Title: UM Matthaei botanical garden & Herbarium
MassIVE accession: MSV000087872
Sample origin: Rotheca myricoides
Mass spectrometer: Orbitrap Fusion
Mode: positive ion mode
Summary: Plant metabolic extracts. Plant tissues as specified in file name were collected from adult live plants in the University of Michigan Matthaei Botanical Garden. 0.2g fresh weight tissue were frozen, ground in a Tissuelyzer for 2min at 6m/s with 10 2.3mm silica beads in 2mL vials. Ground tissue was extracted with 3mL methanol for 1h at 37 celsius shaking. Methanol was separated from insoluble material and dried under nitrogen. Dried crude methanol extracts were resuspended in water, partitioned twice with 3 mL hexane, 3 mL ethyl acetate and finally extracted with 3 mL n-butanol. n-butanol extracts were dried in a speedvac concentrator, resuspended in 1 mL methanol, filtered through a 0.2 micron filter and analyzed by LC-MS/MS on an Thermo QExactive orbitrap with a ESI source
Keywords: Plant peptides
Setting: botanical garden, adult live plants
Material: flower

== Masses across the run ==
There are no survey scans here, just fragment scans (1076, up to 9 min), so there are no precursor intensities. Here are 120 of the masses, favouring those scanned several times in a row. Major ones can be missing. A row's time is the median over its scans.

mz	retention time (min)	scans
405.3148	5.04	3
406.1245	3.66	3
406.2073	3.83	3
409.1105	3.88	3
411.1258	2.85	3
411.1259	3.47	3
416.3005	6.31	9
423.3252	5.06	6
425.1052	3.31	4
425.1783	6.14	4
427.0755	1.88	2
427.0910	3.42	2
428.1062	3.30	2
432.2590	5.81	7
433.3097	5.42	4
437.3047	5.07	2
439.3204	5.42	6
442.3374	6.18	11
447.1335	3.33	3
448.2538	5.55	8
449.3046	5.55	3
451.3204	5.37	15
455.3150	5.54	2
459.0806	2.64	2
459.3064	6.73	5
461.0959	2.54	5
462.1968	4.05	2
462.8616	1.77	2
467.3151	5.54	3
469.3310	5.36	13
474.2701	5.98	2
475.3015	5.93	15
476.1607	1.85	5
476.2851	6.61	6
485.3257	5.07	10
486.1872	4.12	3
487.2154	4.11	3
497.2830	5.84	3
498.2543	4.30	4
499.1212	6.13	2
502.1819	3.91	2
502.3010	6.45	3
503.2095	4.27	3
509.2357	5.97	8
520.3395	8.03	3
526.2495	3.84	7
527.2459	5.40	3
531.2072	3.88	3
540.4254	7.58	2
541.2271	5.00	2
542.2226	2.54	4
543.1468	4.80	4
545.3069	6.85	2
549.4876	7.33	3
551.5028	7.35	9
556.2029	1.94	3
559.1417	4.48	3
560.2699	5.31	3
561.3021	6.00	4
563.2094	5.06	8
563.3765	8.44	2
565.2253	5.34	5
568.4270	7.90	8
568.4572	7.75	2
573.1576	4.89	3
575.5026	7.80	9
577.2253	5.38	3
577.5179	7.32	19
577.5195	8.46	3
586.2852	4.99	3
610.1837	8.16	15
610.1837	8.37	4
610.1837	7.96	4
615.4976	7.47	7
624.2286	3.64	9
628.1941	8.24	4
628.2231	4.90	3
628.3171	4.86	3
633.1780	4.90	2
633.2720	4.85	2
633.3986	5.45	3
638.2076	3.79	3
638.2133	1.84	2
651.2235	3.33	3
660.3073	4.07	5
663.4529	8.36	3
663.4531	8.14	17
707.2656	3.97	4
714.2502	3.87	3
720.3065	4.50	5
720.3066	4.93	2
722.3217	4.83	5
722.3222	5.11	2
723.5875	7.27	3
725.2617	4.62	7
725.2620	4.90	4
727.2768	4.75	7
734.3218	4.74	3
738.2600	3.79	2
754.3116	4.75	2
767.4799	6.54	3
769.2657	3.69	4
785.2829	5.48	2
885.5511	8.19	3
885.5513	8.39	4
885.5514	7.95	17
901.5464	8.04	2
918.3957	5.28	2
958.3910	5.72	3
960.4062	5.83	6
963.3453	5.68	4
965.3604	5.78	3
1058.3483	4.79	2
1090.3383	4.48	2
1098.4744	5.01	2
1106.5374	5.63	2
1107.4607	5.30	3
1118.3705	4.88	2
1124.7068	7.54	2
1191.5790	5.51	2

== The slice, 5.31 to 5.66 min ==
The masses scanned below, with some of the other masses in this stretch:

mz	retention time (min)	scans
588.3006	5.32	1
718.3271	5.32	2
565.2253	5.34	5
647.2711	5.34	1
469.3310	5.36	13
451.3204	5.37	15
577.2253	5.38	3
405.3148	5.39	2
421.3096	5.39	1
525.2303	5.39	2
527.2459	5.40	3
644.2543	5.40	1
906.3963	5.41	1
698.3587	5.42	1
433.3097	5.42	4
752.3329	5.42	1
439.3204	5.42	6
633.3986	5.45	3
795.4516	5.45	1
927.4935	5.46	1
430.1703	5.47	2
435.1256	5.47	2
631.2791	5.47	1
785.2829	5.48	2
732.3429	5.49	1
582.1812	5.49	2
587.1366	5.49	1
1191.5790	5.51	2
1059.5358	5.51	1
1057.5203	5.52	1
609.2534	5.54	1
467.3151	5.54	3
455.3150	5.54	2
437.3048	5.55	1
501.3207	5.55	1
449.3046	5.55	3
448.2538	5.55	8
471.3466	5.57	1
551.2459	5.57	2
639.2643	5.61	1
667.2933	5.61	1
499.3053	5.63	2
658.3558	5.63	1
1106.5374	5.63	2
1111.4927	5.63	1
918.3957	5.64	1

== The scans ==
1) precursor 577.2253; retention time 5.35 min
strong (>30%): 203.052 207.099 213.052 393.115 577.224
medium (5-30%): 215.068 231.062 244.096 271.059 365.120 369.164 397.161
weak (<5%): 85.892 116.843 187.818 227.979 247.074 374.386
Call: Ion C27H38NaO12+, likely [M+Na]+ of C27H38O12; structure open. Class: Prenol lipids.
Fragment ions: 203.052 = C6H12NaO6+; 207.099 = C10H16NaO3+; 213.052 = C11H10NaO3+; 215.068 = C11H12NaO3+; 231.062 = C11H12NaO4+; 271.059 = C15H11O5+; 365.120 = C16H22NaO8+; 393.115 = C17H22NaO9+; 397.161 = C21H26NaO6+; 577.224 = precursor

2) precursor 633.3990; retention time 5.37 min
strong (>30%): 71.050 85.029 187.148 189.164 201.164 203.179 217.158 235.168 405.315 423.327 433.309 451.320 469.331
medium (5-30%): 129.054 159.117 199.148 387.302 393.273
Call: Ion C36H57O9+, likely [M+H]+ of C36H56O9; structure open.
Fragment ions: 71.050 = C4H7O+; 85.029 = C4H5O2+; 129.054 = C6H9O3+; 159.117 = C12H15+; 187.148 = C14H19+; 189.164 = C14H21+; 199.148 = C15H19+; 201.164 = C15H21+; 203.179 = C15H23+; 217.158 = C15H21O+; 235.168 = C15H23O2+; 405.315 = C29H41O+; 423.327 = C29H43O2+; 451.320 = C30H43O3+; 469.331 = C30H45O4+

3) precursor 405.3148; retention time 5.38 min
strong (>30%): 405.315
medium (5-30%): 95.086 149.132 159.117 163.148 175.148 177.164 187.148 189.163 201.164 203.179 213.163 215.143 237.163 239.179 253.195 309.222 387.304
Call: Ion formula C29H41O+; adduct and structure open.
Fragment ions: 95.086 = C7H11+; 149.132 = C11H17+; 159.117 = C12H15+; 163.148 = C12H19+; 175.148 = C13H19+; 177.164 = C13H21+; 187.148 = C14H19+; 189.163 = C14H21+; 201.164 = C15H21+; 203.179 = C15H23+; 213.163 = C16H21+; 215.143 = C15H19O+; 237.163 = C18H21+; 239.179 = C18H23+; 253.195 = C19H25+; 309.222 = C22H29O+ (loss of C7H12); 387.304 = C29H39+ (loss of H2O); 405.315 = precursor

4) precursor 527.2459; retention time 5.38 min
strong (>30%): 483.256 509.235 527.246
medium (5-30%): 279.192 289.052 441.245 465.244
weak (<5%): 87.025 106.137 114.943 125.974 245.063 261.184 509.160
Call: Ion C24H40NaO11+, likely [M+Na]+ of C24H40O11; structure open.
Fragment ions: 245.063 = C8H14NaO7+; 261.184 = C17H25O2+; 279.192 = C15H28NaO3+; 289.052 = C9H14NaO9+; 441.245 = C21H38NaO8+ (loss of C3H2O3); 465.244 = C23H38NaO8+ (loss of CH2O3); 483.256 = C23H40NaO9+ (loss of CO2); 509.235 = C24H38NaO10+ (loss of H2O); 527.246 = precursor

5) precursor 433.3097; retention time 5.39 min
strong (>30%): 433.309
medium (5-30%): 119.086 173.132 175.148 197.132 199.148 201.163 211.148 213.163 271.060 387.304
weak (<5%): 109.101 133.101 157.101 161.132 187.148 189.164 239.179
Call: Ion formula C30H41O2+; adduct and structure open.
Fragment ions: 109.101 = C8H13+; 119.086 = C9H11+; 133.101 = C10H13+; 157.101 = C12H13+; 161.132 = C12H17+; 173.132 = C13H17+; 175.148 = C13H19+; 187.148 = C14H19+; 189.164 = C14H21+; 197.132 = C15H17+; 199.148 = C15H19+; 201.163 = C15H21+; 211.148 = C16H19+; 213.163 = C16H21+; 239.179 = C18H23+; 387.304 = C29H39+ (loss of CH2O2); 433.309 = precursor

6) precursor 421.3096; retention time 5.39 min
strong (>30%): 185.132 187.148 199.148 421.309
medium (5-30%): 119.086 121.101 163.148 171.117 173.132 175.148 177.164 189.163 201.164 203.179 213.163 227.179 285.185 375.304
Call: Ion formula C29H41O2+; adduct and structure open.
Fragment ions: 119.086 = C9H11+; 121.101 = C9H13+; 163.148 = C12H19+; 171.117 = C13H15+; 173.132 = C13H17+; 175.148 = C13H19+; 177.164 = C13H21+; 185.132 = C14H17+; 187.148 = C14H19+; 189.163 = C14H21+; 199.148 = C15H19+; 201.164 = C15H21+; 203.179 = C15H23+; 213.163 = C16H21+; 227.179 = C17H23+; 285.185 = C19H25O2+; 375.304 = C28H39+ (loss of CH2O2); 421.309 = precursor

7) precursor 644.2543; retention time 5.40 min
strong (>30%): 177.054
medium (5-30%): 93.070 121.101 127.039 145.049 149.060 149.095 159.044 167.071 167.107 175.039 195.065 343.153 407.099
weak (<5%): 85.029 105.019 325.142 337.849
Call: Ion formula probably C29H42NO15+.
Fragment ions: 85.029 = C4H5O2+; 93.070 = C7H9+; 105.019 = C3H5O4+; 121.101 = C9H13+; 127.039 = C6H7O3+; 145.049 = C6H9O4+; 149.060 = C9H9O2+; 149.095 = C10H13O+; 159.044 = C10H7O2+; 167.071 = C9H11O3+; 167.107 = C10H15O2+; 175.039 = C10H7O3+; 177.054 = C10H9O3+; 195.065 = C10H11O4+; 343.153 = C20H23O5+

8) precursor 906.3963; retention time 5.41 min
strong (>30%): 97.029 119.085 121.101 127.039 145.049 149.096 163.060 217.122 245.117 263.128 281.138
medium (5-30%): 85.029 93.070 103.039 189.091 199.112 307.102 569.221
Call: Ion formula probably C41H64NO21+.
Fragment ions: 85.029 = C4H5O2+; 93.070 = C7H9+; 97.029 = C5H5O2+; 103.039 = C4H7O3+; 119.085 = C9H11+; 121.101 = C9H13+; 127.039 = C6H7O3+; 145.049 = C6H9O4+; 149.096 = C10H13O+; 163.060 = C6H11O5+; 189.091 = C12H13O2+; 199.112 = C14H15O+; 217.122 = C14H17O2+; 245.117 = C15H17O3+; 263.128 = C15H19O4+; 281.138 = C15H21O5+; 307.102 = C12H19O9+; 569.221 = C27H37O13+

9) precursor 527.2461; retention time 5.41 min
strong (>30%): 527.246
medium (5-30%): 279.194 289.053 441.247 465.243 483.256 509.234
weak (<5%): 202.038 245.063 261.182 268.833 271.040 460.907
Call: Ion C24H40NaO11+, likely [M+Na]+ of C24H40O11; structure open.
Fragment ions: 245.063 = C8H14NaO7+; 261.182 = C15H26NaO2+; 279.194 = C15H28NaO3+; 289.053 = C9H14NaO9+; 441.247 = C21H38NaO8+ (loss of C3H2O3); 483.256 = C23H40NaO9+ (loss of CO2); 509.234 = C24H38NaO10+ (loss of H2O); 527.246 = precursor

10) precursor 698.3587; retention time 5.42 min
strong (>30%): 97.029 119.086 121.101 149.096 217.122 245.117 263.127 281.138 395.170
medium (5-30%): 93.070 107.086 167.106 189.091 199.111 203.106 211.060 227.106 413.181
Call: Small ions: 149.096 C10H13O+, 121.101 C9H13+, 119.086 C9H11+, 107.086 C8H11+, 97.029 C5H5O2+, 93.070 C7H9+. No confident formula. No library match.

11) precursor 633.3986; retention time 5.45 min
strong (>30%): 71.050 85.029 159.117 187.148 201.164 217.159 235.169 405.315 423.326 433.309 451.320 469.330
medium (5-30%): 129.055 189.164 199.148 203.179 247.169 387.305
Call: Ion C36H57O9+, likely [M+H]+ of C36H56O9; structure open.
Fragment ions: 71.050 = C4H7O+; 85.029 = C4H5O2+; 129.055 = C6H9O3+; 159.117 = C12H15+; 187.148 = C14H19+; 189.164 = C14H21+; 199.148 = C15H19+; 201.164 = C15H21+; 203.179 = C15H23+; 217.159 = C15H21O+; 235.169 = C15H23O2+; 247.169 = C16H23O2+; 405.315 = C29H41O+; 423.326 = C29H43O2+; 451.320 = C30H43O3+; 469.330 = C30H45O4+

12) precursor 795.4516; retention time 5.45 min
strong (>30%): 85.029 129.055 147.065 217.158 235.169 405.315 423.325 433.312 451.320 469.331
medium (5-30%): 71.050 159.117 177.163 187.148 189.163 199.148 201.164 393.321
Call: Ion C42H67O14+, likely [M+H]+ of C42H66O14; structure open.
Fragment ions: 71.050 = C4H7O+; 85.029 = C4H5O2+; 129.055 = C6H9O3+; 147.065 = C6H11O4+; 159.117 = C12H15+; 177.163 = C13H21+; 187.148 = C14H19+; 189.163 = C14H21+; 199.148 = C15H19+; 201.164 = C15H21+; 217.158 = C15H21O+; 235.169 = C15H23O2+; 393.321 = C21H45O6+; 405.315 = C29H41O+; 423.325 = C29H43O2+; 433.312 = C30H41O2+; 451.320 = C30H43O3+; 469.331 = C30H45O4+

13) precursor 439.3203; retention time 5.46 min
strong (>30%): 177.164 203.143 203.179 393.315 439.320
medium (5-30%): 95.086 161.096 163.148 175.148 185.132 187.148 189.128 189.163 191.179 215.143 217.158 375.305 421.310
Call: Ion formula C29H43O3+; adduct and structure open.
Fragment ions: 95.086 = C7H11+; 161.096 = C11H13O+; 163.148 = C12H19+; 175.148 = C13H19+; 177.164 = C13H21+; 185.132 = C14H17+; 187.148 = C14H19+; 189.128 = C13H17O+; 189.163 = C14H21+; 191.179 = C14H23+; 203.143 = C14H19O+; 203.179 = C15H23+; 215.143 = C15H19O+; 217.158 = C15H21O+; 375.305 = C28H39+ (loss of CH2O2 + H2O); 393.315 = C28H41O+ (loss of CH2O2); 421.310 = C29H41O2+ (loss of H2O); 439.320 = precursor

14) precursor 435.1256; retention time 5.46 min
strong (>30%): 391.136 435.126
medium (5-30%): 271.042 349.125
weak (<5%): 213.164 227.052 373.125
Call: Ion C19H24NaO10+, likely [M+Na]+ of C19H24O10; structure open.
Fragment ions: 227.052 = C8H12NaO6+; 271.042 = C9H12NaO8+; 349.125 = C16H22NaO7+ (loss of C3H2O3); 391.136 = C18H24NaO8+ (loss of CO2); 435.126 = precursor
Candidates for C19H24O10 [M+Na]+, with the chance of each: C=CCc1ccc(OC2OC(COC(=O)CC(=O)O)C(O)C(O)C2O)c(OC)c1, p=0.45; not listed, p=0.55

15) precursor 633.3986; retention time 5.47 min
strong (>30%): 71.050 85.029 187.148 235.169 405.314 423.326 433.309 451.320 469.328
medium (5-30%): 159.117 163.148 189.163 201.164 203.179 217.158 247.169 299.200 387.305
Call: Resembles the [M+H]+ spectrum of 3-(Hexopyranosyloxy)-2,6,23-trihydroxyolean-12-en-28-oic acid (CC1(C)CCC2(C(=O)O)CCC3(C)C(=CCC4C5(C)CC(O)C(OC6OC(CO)C(O)C(O)C6O)C(C)(CO)C5C(O)CC43C)C2C1, m/z 667.4052); the precursor differs by -H2O2. Formula C36H56O9, [M+H]+. The link is tentative.
Fragment ions: 159.117 = C12H15+; 163.148 = C12H19+; 187.148 = C14H19+; 189.163 = C14H21+; 201.164 = C15H21+; 203.179 = C15H23+; 217.158 = C15H21O+; 235.169 = C15H23O2+; 247.169 = C16H23O2+; 405.314 = C29H41O+; 423.326 = C29H43O2+; 451.320 = C30H43O3+

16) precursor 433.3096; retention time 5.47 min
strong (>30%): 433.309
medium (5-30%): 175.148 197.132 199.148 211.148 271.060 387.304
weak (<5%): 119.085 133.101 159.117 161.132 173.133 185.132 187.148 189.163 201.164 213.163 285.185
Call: Ion formula C30H41O2+; adduct and structure open.
Fragment ions: 119.085 = C9H11+; 133.101 = C10H13+; 159.117 = C12H15+; 161.132 = C12H17+; 173.133 = C13H17+; 175.148 = C13H19+; 185.132 = C14H17+; 187.148 = C14H19+; 189.163 = C14H21+; 197.132 = C15H17+; 199.148 = C15H19+; 201.164 = C15H21+; 211.148 = C16H19+; 213.163 = C16H21+; 285.185 = C19H25O2+; 387.304 = C29H39+ (loss of CH2O2); 433.309 = precursor

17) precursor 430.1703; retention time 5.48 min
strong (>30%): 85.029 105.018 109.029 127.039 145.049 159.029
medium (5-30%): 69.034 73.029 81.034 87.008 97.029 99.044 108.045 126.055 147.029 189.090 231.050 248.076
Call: Comes out with scan 14, and together they fit one molecule, C19H24O10, as [M+Na]+ there and [M+NH4]+ here. [M+NH4]+ of C19H24O10; a weak lead is C=CCc1ccc(OC2OC(COC(=O)CC(=O)O)C(O)C(O)C2O)c(OC)c1 or something close to it.
Fragment ions: 69.034 = C4H5O+; 73.029 = C3H5O2+; 81.034 = C5H5O+; 85.029 = C4H5O2+; 87.008 = C3H3O3+; 97.029 = C5H5O2+; 99.044 = C5H7O2+; 105.018 = C3H5O4+; 109.029 = C6H5O2+; 127.039 = C6H7O3+; 145.049 = C6H9O4+; 147.029 = C5H7O5+; 159.029 = C6H7O5+; 189.090 = C12H13O2+; 231.050 = C9H11O7+; 248.076 = C9H14NO7+
Candidates for C19H24O10 [M+NH4]+, with the chance of each: C=CCc1ccc(OC2OC(COC(=O)CC(=O)O)C(O)C(O)C2O)c(OC)c1, p=0.26; not listed, p=0.74

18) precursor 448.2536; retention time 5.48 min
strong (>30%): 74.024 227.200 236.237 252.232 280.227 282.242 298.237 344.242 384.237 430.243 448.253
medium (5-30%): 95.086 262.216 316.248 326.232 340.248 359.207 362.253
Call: Ion C21H38NO9+, likely [M+H]+ of C21H37NO9; structure open. Class: Carboxylic acids and derivatives.
Fragment ions: 74.024 = C2H4NO2+; 95.086 = C7H11+; 227.200 = C14H27O2+; 236.237 = C16H30N+; 252.232 = C16H30NO+; 262.216 = C17H28NO+; 280.227 = C17H30NO2+; 282.242 = C17H32NO2+; 298.237 = C17H32NO3+; 316.248 = C17H34NO4+; 326.232 = C18H32NO4+; 340.248 = C19H34NO4+; 344.242 = C18H34NO5+; 359.207 = C18H31O7+ (loss of C3H7NO2); 362.253 = C18H36NO6+ (loss of C3H2O3); 384.237 = C20H34NO6+ (loss of CH2O2 + H2O); 430.243 = C21H36NO8+ (loss of H2O); 448.253 = precursor

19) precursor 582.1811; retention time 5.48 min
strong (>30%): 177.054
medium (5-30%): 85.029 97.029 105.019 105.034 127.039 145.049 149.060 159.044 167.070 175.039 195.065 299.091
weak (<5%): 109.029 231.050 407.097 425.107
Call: Ion C26H32NO14+, likely [M+NH4]+ of C26H28O14; structure open.
Fragment ions: 85.029 = C4H5O2+; 97.029 = C5H5O2+; 105.019 = C3H5O4+; 105.034 = C7H5O+; 109.029 = C6H5O2+; 127.039 = C6H7O3+; 145.049 = C6H9O4+; 149.060 = C9H9O2+; 159.044 = C10H7O2+; 167.070 = C9H11O3+; 175.039 = C10H7O3+; 177.054 = C10H9O3+; 195.065 = C10H11O4+; 299.091 = C17H15O5+

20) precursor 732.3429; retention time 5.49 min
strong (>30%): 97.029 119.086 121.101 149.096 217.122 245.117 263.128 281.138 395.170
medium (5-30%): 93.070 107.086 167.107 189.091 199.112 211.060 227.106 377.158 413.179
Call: Ion formula probably C34H54NO16+.
Fragment ions: 93.070 = C7H9+; 97.029 = C5H5O2+; 107.086 = C8H11+; 119.086 = C9H11+; 121.101 = C9H13+; 149.096 = C10H13O+; 167.107 = C10H15O2+; 189.091 = C12H13O2+; 199.112 = C14H15O+; 211.060 = C10H11O5+; 217.122 = C14H17O2+; 227.106 = C15H15O2+; 245.117 = C15H17O3+; 263.128 = C15H19O4+; 281.138 = C15H21O5+; 395.170 = C20H27O8+

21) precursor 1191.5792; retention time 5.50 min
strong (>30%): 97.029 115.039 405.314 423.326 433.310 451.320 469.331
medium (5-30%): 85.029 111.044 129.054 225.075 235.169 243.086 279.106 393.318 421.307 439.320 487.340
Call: Ion formula C57H91O26+; adduct and structure open.
Fragment ions: 85.029 = C4H5O2+; 97.029 = C5H5O2+; 111.044 = C6H7O2+; 115.039 = C5H7O3+; 129.054 = C6H9O3+; 225.075 = C11H13O5+; 235.169 = C15H23O2+; 243.086 = C11H15O6+; 405.314 = C29H41O+; 423.326 = C29H43O2+; 433.310 = C30H41O2+; 439.320 = C29H43O3+; 451.320 = C30H43O3+; 469.331 = C30H45O4+

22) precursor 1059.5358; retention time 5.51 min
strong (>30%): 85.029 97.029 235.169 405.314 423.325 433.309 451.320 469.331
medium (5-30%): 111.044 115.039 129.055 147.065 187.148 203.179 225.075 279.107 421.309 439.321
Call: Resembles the [M+H-H2O]+ spectrum of a known compound (CC1OC(OC2C(O)COC(OC3C(C)OC(OC4C(OC(=O)C56CCC(C)(C)CC5C5=CCC7C8(C)CC(O)C(O)C(C)(CO)C8C(O)CC7(C)C5(C)CC6)OCC(O)C4O)C(O)C3O)C2O)C(O)C(O)C1O, m/z 1043.5421); the precursor differs by +O. Ion formula C52H83O22+. Most simply an extra oxygen (hydroxylated or oxidized form), position undetermined. The formula is firmer than the structure.
Fragment ions: 85.029 = C4H5O2+; 97.029 = C5H5O2+; 111.044 = C6H7O2+; 115.039 = C5H7O3+; 129.055 = C6H9O3+; 147.065 = C6H11O4+; 187.148 = C14H19+; 203.179 = C15H23+; 225.075 = C11H13O5+; 235.169 = C15H23O2+; 279.107 = C11H19O8+; 405.314 = C29H41O+; 421.309 = C29H41O2+; 423.325 = C29H43O2+; 433.309 = C30H41O2+; 439.321 = C29H43O3+; 451.320 = C30H43O3+; 469.331 = C30H45O4+

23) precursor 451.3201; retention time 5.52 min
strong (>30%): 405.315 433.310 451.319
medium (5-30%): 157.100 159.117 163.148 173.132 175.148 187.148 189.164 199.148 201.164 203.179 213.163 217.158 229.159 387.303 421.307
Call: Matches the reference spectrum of Dysolenticin B. Formula C30H42O3, ion [M+H]+, structure CC(C)=CC1C=C(C2CCC3(C)C4=CCC5C(C)(C)C(=O)CCC5(C)C4CCC23C)C(=O)O1.
Fragment ions: 157.100 = C12H13+; 159.117 = C12H15+; 163.148 = C12H19+; 173.132 = C13H17+; 175.148 = C13H19+; 187.148 = C14H19+; 189.164 = C14H21+; 199.148 = C15H19+; 201.164 = C15H21+; 203.179 = C15H23+; 213.163 = C16H21+; 217.158 = C15H21O+; 229.159 = C16H21O+; 405.315 = C29H41O+ (loss of CH2O2); 433.310 = C30H41O2+ (loss of H2O); 451.319 = precursor

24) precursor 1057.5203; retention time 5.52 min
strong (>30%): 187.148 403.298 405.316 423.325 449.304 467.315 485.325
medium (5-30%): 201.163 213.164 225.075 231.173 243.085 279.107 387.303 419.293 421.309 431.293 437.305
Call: Ion formula C52H81O22+; adduct and structure open.
Fragment ions: 187.148 = C14H19+; 201.163 = C15H21+; 213.164 = C16H21+; 225.075 = C11H13O5+; 231.173 = C16H23O+; 243.085 = C11H15O6+; 279.107 = C11H19O8+; 387.303 = C29H39+; 403.298 = C29H39O+; 405.316 = C29H41O+; 419.293 = C29H39O2+; 421.309 = C29H41O2+; 423.325 = C29H43O2+; 431.293 = C30H39O2+; 437.305 = C29H41O3+; 449.304 = C30H41O3+; 467.315 = C30H43O4+; 485.325 = C30H45O5+

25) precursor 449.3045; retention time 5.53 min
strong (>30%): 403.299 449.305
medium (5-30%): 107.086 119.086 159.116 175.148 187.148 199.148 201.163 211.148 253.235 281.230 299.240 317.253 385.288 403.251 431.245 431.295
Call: Ion formula C30H41O3+; adduct and structure open.
Fragment ions: 107.086 = C8H11+; 119.086 = C9H11+; 159.116 = C12H15+; 175.148 = C13H19+; 187.148 = C14H19+; 199.148 = C15H19+; 201.163 = C15H21+; 211.148 = C16H19+; 385.288 = C29H37+ (loss of CH2O2 + H2O); 403.299 = C29H39O+ (loss of CH2O2); 431.295 = C30H39O2+ (loss of H2O); 449.305 = precursor

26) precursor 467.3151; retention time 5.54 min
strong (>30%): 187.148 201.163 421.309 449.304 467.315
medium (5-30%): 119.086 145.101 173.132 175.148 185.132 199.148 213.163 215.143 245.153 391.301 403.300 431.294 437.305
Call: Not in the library, but it fragments like Dysolenticin B (CC(C)=CC1C=C(C2CCC3(C)C4=CCC5C(C)(C)C(=O)CCC5(C)C4CCC23C)C(=O)O1) offset by +15.9949 = +O. Likely C30H42O4, observed as [M+H]+. The link is tentative.
Fragment ions: 119.086 = C9H11+; 145.101 = C11H13+; 173.132 = C13H17+; 175.148 = C13H19+; 185.132 = C14H17+; 187.148 = C14H19+; 199.148 = C15H19+; 201.163 = C15H21+; 213.163 = C16H21+; 215.143 = C15H19O+; 245.153 = C16H21O2+; 403.300 = C29H39O+ (loss of CH2O2 + H2O); 421.309 = C29H41O2+ (loss of CH2O2); 449.304 = C30H41O3+ (loss of H2O); 467.315 = precursor

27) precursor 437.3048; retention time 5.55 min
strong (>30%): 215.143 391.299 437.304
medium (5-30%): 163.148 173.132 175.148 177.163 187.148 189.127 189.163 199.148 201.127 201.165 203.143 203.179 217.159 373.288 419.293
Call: Ion formula C29H41O3+; adduct and structure open.
Fragment ions: 163.148 = C12H19+; 173.132 = C13H17+; 175.148 = C13H19+; 177.163 = C13H21+; 187.148 = C14H19+; 189.127 = C13H17O+; 189.163 = C14H21+; 199.148 = C15H19+; 201.127 = C14H17O+; 201.165 = C15H21+; 203.143 = C14H19O+; 203.179 = C15H23+; 215.143 = C15H19O+; 217.159 = C15H21O+; 373.288 = C28H37+ (loss of CH2O2 + H2O); 391.299 = C28H39O+ (loss of CH2O2); 437.304 = precursor

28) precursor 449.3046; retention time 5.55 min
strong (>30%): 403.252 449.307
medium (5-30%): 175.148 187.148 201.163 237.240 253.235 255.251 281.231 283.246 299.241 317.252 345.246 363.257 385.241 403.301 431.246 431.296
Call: Appears at about the same time as scan 26, and the two masses fit one molecule, C30H42O4, as [M+H]+ there and [M+H-H2O]+ here. That would make the ion C30H41O3+.

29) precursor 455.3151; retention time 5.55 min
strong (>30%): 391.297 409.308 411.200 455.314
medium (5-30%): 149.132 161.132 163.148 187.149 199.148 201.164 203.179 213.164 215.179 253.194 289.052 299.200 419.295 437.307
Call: Ion formula C29H43O4+; adduct and structure open. This scan alone may not settle the call.

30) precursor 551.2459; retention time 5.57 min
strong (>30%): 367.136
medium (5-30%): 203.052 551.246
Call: Ion formula probably C26H40NaO11+.
Fragment ions: 203.052 = C6H12NaO6+; 367.136 = C16H24NaO8+; 551.246 = precursor

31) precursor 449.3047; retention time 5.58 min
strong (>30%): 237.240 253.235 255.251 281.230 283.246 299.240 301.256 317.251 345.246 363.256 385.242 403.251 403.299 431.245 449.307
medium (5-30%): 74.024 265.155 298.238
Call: Comes out with scan 26, and the two masses fit one molecule, C30H42O4, as [M+H]+ there and [M+H-H2O]+ here. So this ion is probably C30H41O3+.

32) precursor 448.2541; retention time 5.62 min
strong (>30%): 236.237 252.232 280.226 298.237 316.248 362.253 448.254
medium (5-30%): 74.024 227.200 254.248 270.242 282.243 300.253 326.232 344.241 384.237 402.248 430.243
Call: Ion C21H38NO9+, likely [M+H]+ of C21H37NO9; structure open. Class: Carboxylic acids and derivatives.
Fragment ions: 74.024 = C2H4NO2+; 227.200 = C14H27O2+; 236.237 = C16H30N+; 252.232 = C16H30NO+; 254.248 = C16H32NO+; 270.242 = C16H32NO2+; 280.226 = C17H30NO2+; 282.243 = C17H32NO2+; 298.237 = C17H32NO3+; 300.253 = C17H34NO3+; 316.248 = C17H34NO4+; 326.232 = C18H32NO4+; 362.253 = C18H36NO6+ (loss of C3H2O3); 384.237 = C20H34NO6+ (loss of CH2O2 + H2O); 402.248 = C20H36NO7+ (loss of CH2O2); 430.243 = C21H36NO8+ (loss of H2O); 448.254 = precursor

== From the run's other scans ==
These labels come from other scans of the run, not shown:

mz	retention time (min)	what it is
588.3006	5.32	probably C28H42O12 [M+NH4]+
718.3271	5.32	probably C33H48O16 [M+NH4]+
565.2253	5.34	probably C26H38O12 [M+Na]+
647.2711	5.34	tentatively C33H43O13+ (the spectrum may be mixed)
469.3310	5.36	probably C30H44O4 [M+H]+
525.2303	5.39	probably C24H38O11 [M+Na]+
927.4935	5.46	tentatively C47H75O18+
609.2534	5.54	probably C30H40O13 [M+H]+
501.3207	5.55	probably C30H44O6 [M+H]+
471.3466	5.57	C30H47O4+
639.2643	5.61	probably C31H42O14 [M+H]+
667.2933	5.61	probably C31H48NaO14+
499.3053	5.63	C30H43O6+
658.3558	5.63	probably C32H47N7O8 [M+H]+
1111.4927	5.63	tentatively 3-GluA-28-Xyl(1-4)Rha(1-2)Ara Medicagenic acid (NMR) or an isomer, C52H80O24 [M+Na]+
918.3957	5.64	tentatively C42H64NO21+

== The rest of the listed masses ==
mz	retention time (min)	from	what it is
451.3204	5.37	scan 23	putatively Dysolenticin B, C30H42O3 [M+H]+
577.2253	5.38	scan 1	probably C27H38O12 [M+Na]+
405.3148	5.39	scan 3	C29H41O+
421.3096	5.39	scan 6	C29H41O2+
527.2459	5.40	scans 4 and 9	probably C24H40O11 [M+Na]+
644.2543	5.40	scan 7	tentatively C29H42NO15+
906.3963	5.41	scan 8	tentatively C41H64NO21+
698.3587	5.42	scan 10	unassigned
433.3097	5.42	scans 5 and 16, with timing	probably [M+H-H2O]+ of the molecule that gives 451.3204 (putatively Dysolenticin B)
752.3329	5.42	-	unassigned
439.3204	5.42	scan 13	C29H43O3+
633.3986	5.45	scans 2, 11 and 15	probably C36H56O9 [M+H]+
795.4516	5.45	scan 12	probably C42H66O14 [M+H]+
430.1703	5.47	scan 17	tentatively C=CCc1ccc(OC2OC(COC(=O)CC(=O)O)C(O)C(O)C2O)c(OC)c1 or an isomer, C19H24O10 [M+NH4]+
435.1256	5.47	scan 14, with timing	probably [M+Na]+ of the molecule that gives 430.1703 (C19H24O10)
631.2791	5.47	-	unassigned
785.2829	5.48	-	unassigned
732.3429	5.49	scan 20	tentatively C34H54NO16+
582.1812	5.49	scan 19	probably C26H28O14 [M+NH4]+
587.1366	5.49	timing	probably [M+Na]+ of the molecule that gives 582.1812 (C26H28O14)
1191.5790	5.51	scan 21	C57H91O26+
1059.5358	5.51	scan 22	C52H83O22+
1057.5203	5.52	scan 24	C52H81O22+
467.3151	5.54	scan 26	probably C30H42O4 [M+H]+
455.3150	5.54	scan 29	probably C29H43O4+
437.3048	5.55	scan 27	C29H41O3+
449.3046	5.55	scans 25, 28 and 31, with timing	probably [M+H-H2O]+ of the molecule that gives 467.3151 (C30H42O4)
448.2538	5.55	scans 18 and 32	probably C21H37NO9 [M+H]+
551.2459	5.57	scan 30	tentatively C26H40NaO11+
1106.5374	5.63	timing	probably [M+NH4]+ of the molecule that gives 1111.4927 (C52H80O24)

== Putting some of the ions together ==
- At 5.37 min, 2 masses probably come from one molecule, putatively Dysolenticin B (C30H42O3): 451.3204 [M+H]+ and 433.3097 [M+H-H2O]+.
- At 5.47 min, 2 masses probably come from one molecule, tentatively C=CCc1ccc(OC2OC(COC(=O)CC(=O)O)C(O)C(O)C2O)c(OC)c1 or an isomer (C19H24O10): 430.1703 [M+NH4]+ and 435.1256 [M+Na]+.
- At 5.49 min, 2 masses probably come from one molecule, C26H28O14: 582.1812 [M+NH4]+ and 587.1366 [M+Na]+.
- At 5.54 min, 2 masses probably come from one molecule, C30H42O4: 467.3151 [M+H]+ and 449.3046 [M+H-H2O]+.
- At 5.63 min, 2 masses probably come from one molecule, tentatively 3-GluA-28-Xyl(1-4)Rha(1-2)Ara Medicagenic acid (NMR) or an isomer (C52H80O24): 1111.4927 [M+Na]+ and 1106.5374 [M+NH4]+.